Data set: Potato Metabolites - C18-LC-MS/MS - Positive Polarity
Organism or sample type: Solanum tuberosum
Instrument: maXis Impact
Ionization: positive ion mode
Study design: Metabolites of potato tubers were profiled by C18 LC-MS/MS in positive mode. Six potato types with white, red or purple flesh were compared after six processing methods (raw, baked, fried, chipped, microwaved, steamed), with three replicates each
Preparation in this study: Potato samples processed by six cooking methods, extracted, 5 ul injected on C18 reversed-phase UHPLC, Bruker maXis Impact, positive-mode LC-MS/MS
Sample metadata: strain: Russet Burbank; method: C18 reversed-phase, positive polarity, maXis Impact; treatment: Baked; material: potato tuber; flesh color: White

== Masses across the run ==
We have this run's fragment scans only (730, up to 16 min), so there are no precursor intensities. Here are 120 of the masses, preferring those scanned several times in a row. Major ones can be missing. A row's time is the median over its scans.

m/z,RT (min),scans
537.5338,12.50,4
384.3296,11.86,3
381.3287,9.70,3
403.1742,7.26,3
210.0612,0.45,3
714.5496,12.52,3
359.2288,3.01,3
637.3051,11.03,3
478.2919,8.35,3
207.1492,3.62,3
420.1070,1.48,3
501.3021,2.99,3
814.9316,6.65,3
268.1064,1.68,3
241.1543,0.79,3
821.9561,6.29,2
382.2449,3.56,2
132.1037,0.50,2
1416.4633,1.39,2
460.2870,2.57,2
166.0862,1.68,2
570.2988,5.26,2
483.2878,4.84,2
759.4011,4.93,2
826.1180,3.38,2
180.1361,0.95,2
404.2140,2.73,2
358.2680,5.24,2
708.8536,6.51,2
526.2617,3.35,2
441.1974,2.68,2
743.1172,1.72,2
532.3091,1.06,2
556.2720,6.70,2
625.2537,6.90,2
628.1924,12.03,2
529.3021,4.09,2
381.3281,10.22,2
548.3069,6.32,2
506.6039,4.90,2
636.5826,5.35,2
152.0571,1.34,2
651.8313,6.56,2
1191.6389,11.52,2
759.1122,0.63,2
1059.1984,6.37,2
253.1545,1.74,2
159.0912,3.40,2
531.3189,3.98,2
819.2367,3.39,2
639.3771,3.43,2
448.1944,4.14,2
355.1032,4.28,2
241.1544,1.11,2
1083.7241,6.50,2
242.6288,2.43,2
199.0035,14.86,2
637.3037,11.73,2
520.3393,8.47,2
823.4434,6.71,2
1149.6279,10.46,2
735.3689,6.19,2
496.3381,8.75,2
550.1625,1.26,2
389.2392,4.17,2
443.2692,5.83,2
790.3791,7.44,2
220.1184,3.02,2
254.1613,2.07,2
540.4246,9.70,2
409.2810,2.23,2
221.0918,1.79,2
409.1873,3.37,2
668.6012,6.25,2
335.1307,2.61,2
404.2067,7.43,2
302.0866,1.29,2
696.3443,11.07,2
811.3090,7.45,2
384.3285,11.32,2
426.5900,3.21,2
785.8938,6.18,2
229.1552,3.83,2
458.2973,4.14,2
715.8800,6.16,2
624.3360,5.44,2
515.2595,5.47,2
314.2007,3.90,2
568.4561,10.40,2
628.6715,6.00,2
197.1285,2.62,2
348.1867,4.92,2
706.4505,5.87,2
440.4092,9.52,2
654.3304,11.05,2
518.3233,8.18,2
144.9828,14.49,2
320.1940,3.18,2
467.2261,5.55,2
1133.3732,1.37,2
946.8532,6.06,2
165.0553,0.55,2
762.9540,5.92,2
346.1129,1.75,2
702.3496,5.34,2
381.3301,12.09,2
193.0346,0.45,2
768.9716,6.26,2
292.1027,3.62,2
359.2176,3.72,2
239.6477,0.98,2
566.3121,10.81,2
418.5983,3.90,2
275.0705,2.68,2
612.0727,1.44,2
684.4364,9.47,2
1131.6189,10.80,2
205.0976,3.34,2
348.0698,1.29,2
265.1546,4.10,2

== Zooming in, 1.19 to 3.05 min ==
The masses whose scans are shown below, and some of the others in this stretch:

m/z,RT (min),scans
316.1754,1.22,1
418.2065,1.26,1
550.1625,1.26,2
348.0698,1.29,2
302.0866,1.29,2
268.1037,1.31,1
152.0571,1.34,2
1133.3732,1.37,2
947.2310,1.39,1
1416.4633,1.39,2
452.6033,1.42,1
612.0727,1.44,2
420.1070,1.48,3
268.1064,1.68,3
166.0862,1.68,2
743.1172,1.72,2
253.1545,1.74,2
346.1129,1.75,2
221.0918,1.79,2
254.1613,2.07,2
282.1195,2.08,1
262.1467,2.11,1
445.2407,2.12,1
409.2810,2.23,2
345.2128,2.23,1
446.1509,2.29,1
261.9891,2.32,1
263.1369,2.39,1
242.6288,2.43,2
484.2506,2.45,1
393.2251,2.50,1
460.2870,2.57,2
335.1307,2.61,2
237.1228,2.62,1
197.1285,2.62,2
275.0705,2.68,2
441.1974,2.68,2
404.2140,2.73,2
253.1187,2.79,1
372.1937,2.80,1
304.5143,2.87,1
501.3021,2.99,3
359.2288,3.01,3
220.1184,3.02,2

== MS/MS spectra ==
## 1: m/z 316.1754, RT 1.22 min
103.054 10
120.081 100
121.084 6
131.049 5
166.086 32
Formula candidates: C15H26NO6+, score 0.78. Assuming C15H26NO6+: assigned ions: 166.086 C9H12NO2+, 131.049 C9H7O+, 103.054 C8H7+. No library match.

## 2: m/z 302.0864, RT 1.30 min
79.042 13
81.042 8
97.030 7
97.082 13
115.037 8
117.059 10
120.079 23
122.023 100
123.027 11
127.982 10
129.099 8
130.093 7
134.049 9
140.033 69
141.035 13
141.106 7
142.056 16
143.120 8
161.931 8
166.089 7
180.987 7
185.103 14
Ion formula probably C12H16NO8+. Estimated probability 0.84.
Peak formulas, by exact mass: 140.033 C6H6NO3+; 122.023 C6H4NO2+; 97.030 C5H5O2+

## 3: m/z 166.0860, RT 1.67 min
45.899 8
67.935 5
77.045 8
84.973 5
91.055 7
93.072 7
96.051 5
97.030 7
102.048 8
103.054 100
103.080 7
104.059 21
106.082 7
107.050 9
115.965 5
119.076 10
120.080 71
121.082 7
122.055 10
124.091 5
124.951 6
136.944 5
Likely Phenylalanine, NC(Cc1ccccc1)C(=O)O (C9H11NO2, [M+H]+). A better scan would help confirm this. Estimated probability 0.73.
Structure candidates for C9H11NO2 [M+H]+, most likely first: 73% Phenylalanine, NC(Cc1ccccc1)C(=O)O; 6% 2-amino-2-cyclohepta-2,4,6-trien-1-ylacetic acid, NC(C(=O)O)C1C=CC=CC=C1; 21% something else
Peak formulas, by exact mass: 107.050 C7H7O+; 103.054 C8H7+; 97.030 C5H5O2+; 91.055 C7H7+ benzyl/tropylium

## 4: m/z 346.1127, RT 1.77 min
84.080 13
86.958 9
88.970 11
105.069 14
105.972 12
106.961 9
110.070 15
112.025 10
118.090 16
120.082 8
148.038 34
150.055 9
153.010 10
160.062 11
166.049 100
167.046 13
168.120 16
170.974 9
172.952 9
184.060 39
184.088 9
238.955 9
Composition C14H20NO9+; not identified further. A better scan would help confirm this. Estimated probability 0.95.
Peak formulas, by exact mass: 184.060 C8H10NO4+; 166.049 C8H8NO3+; 160.062 C6H10NO4+; 150.055 C8H8NO2+; 112.025 CH6NO5+; 105.069 C8H9+; 84.080 C5H10N+

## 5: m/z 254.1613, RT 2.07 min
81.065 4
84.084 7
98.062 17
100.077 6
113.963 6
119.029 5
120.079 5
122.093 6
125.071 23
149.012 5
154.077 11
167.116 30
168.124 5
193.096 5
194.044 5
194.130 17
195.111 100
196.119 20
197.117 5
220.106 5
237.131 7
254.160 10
Tentatively Verpacamide A, NC(N)=NCCCC1NC(=O)C2CCCN2C1=O or a related isomer (C11H19N5O2, [M+H]+). Estimated probability 0.63.
Peak formulas, by exact mass: 254.160 precursor; 196.119 C8H14N5O+; 194.130 C10H16N3O+; 193.096 C10H13N2O2+; 168.124 C7H14N5+; 125.071 C6H9N2O+; 122.093 C3H12N3O2+

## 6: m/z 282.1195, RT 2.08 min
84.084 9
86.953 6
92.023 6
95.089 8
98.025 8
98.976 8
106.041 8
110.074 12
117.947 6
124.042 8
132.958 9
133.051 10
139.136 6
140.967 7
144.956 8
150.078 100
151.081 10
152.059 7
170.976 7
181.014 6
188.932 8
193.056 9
Ion formula probably C11H16N5O4+. Estimated probability 0.68. Likely class: Purine nucleosides.
Peak formulas, by exact mass: 150.078 C6H8N5+; 106.041 C5H4N3+; 92.023 C4H2N3+

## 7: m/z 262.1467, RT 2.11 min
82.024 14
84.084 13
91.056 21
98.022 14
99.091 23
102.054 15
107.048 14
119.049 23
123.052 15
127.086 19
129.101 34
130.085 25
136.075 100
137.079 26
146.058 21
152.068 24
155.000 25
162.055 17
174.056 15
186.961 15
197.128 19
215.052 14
Fragments with one fitting formula: 102.054 C4H8NO2+. No formula scored well. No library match.

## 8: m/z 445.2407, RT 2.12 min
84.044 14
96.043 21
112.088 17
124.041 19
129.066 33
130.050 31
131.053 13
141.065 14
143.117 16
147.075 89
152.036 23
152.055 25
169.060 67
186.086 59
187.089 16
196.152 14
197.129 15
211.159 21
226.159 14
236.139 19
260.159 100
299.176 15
Fragments with one fitting formula: 130.050 C5H8NO3+, 84.044 C4H6NO+. No formula scored well. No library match.

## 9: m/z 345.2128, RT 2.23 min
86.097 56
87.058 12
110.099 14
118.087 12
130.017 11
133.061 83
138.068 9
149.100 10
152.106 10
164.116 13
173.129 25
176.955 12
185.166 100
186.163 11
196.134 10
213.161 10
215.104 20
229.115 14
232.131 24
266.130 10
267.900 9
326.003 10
Fragments with one fitting formula: 118.087 C5H12NO2+, 86.097 C5H12N+. No formula scored well. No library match.

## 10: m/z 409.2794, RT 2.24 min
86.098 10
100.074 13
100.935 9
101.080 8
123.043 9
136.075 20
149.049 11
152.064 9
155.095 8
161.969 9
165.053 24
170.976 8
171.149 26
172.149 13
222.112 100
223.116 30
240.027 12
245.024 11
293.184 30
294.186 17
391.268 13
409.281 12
Ion C21H37N4O4+, likely [M+H]+ of C21H36N4O4; structure open. Estimated probability 0.89. Likely class: Phenols. A better scan would help confirm this.
Structure candidates for C21H36N4O4 [M+H]+, most likely first: 16% CC(=O)NCCCNCCCCNCCCNC(=O)CCc1ccc(O)c(O)c1 (in silico); 84% something else
Peak formulas, by exact mass: 409.281 precursor; 391.268 C21H35N4O3+; 294.186 C20H24NO+; 293.184 C16H25N2O3+; 222.112 C12H16NO3+; 171.149 C9H19N2O+

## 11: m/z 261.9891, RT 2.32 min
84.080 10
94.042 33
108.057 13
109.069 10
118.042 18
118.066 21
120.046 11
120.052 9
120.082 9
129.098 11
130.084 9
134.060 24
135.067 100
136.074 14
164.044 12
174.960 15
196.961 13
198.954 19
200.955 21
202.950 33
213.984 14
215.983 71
Precursor loses CH2O2 to 215.983, CH4S to 213.984. Formula candidates: C9H10BrFNO2+, score 0.09. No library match.

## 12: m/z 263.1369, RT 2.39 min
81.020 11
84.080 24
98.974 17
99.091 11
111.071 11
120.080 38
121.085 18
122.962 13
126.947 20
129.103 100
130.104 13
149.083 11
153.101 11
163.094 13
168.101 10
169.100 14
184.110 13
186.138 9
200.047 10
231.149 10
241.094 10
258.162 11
Fragments with one fitting formula: 99.091 C5H11N2+, 84.080 C5H10N+. No formula scored well. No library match.

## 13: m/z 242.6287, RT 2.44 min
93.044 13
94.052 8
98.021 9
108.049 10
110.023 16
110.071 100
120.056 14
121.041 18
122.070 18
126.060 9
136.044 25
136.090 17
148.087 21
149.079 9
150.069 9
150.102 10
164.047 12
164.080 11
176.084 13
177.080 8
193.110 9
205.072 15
No formula scored well. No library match.

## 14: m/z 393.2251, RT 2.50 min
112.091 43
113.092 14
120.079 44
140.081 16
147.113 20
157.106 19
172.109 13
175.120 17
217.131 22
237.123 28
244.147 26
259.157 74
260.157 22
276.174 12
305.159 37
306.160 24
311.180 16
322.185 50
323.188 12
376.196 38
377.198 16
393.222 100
No formula scored well. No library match.

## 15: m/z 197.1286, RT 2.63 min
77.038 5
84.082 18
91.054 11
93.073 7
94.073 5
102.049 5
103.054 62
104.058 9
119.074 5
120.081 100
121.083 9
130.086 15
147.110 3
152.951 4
Tentatively Methyl l-phenylalaninate, COC(=O)C(N)Cc1ccccc1 or a related isomer (C10H13NO2, [M+NH4]+). Estimated probability 0.52.
Structure candidates for C10H13NO2 [M+NH4]+, most likely first: 41% Methyl l-phenylalaninate, COC(=O)C(N)Cc1ccccc1; 4% N-(2-hydroxy-2-phenylethyl)acetamide, CC(=O)NCC(O)c1ccccc1; 55% something else
Peak formulas, by exact mass: 130.086 C6H12NO2+; 103.054 C8H7+; 91.054 C7H7+; 84.082 C5H10N+; 77.038 C6H5+

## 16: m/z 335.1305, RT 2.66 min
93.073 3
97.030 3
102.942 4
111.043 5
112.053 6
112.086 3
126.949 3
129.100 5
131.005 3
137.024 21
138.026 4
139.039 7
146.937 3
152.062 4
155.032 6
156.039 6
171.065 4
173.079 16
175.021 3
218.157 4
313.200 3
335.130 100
Precursor loses C6H10O5 to 173.079. Fragments with one fitting formula: 97.030 C5H5O2+. No formula scored well. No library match.

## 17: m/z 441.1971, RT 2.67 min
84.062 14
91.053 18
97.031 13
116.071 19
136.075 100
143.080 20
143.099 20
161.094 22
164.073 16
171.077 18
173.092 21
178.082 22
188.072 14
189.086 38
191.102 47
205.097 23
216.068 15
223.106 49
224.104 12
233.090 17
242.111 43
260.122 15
Fragments with one fitting formula: 116.071 C5H10NO2+. No formula scored well. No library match.

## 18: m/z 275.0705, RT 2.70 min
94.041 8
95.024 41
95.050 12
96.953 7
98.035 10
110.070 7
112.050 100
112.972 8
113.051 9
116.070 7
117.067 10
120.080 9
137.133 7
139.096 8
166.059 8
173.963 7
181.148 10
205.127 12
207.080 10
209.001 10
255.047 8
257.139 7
Fragments with one fitting formula: 116.070 C5H10NO2+, 95.050 C6H7O+. No formula scored well. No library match.

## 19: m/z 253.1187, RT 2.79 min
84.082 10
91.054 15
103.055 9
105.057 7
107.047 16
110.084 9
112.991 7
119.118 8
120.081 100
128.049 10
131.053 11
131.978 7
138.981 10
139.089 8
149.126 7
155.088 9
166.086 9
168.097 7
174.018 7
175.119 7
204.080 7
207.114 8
Ion C12H17N2O4+, likely [M+H]+ of C12H16N2O4; structure open. Estimated probability 0.78.
Peak formulas, by exact mass: 207.114 C11H15N2O2+; 166.086 C9H12NO2+; 128.049 C9H6N+; 103.055 C8H7+; 91.054 C7H7+

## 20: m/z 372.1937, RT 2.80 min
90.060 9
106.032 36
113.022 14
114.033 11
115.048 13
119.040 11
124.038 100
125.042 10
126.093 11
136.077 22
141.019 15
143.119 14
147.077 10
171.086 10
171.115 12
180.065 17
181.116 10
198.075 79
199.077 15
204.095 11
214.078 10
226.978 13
Fragments with one fitting formula: 171.086 C6H11N4O2+, 143.119 C7H15N2O+, 141.019 C6H5O4+, 126.093 C7H12NO+. No formula scored well. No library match.

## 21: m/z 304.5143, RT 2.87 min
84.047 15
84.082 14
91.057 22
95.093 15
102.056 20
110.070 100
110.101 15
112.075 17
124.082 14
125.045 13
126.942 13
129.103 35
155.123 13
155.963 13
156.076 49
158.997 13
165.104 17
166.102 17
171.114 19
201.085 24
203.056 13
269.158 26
Fragments with one fitting formula: 102.056 C4H8NO2+, 84.082 C5H10N+. No formula scored well. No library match.

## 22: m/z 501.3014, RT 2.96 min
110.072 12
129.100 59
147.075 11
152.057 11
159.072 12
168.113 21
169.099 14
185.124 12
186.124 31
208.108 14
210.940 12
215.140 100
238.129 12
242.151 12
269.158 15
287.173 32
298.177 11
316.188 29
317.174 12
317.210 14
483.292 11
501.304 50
Ion C22H41N6O7+, likely [M+H]+ of C22H40N6O7; structure open. A better scan would help confirm this. Estimated probability 0.74.
Peak formulas, by exact mass: 501.304 precursor; 483.292 C22H39N6O6+; 316.188 C14H26N3O5+; 298.177 C14H24N3O4+; 215.140 C10H19N2O3+; 208.108 C10H14N3O2+; 186.124 C8H16N3O2+; 168.113 C8H14N3O+; 152.057 C5H6N5O+; 110.072 C5H8N3+

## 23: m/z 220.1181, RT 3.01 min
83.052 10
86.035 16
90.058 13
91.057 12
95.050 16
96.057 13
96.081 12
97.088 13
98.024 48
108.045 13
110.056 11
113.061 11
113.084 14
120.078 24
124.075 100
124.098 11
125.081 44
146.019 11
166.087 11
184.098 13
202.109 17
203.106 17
Ion formula probably C9H18NO5+. Estimated probability 0.84.
Structure candidates for C9H17NO5 [M+H]+, most likely first: 36% pantothenic acid, CC(C)(CO)C(O)C(=O)NCCC(=O)O; 7% Hyacinthacine c4, CC1C(O)C(O)C2C(O)C(O)C(CO)N12; 5% Hyacinthacine c2, OCC1CC(O)C2C(O)C(O)C(CO)N12; 52% something else
Peak formulas, by exact mass: 202.109 C9H16NO4+; 184.098 C9H14NO3+; 166.087 C9H12NO2+; 124.075 C7H10NO+; 113.061 C6H9O2+; 108.045 C6H6NO+; 98.024 C4H4NO2+; 96.081 C6H10N+; 95.050 C6H7O+

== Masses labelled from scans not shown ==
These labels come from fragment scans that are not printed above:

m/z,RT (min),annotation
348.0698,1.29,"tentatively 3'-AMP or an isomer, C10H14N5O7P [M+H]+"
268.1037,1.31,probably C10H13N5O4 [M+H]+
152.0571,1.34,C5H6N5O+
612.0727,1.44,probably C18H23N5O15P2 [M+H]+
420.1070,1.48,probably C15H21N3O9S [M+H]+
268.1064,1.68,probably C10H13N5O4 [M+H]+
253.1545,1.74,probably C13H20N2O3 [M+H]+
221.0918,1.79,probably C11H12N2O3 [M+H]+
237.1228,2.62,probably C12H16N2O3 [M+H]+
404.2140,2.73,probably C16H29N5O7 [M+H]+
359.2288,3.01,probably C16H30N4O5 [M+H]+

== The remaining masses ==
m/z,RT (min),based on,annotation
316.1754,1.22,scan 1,unknown
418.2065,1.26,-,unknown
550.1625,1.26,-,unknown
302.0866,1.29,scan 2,tentatively C12H16NO8+
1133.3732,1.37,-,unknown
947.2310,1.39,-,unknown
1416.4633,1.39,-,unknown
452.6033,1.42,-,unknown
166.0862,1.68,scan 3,"likely Phenylalanine, C9H11NO2 [M+H]+"
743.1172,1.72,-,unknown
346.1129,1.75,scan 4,probably C14H20NO9+
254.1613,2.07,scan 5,"tentatively Verpacamide A or an isomer, C11H19N5O2 [M+H]+"
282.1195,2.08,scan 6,tentatively C11H16N5O4+
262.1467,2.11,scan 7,unknown
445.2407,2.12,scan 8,unknown
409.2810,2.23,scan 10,probably C21H36N4O4 [M+H]+
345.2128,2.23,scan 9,unknown
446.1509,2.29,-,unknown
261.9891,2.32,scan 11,unknown
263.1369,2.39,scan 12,unknown
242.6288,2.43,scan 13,unknown
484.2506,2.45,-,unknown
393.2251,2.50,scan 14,unknown
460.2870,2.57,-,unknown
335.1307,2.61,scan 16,unknown
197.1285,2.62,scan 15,"tentatively Methyl l-phenylalaninate or an isomer, C10H13NO2 [M+NH4]+"
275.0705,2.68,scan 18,unknown
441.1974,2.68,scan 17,unknown
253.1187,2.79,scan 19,probably C12H16N2O4 [M+H]+
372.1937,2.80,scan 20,unknown
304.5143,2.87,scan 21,unknown
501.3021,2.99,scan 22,probably C22H40N6O7 [M+H]+
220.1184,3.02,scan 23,tentatively C9H18NO5+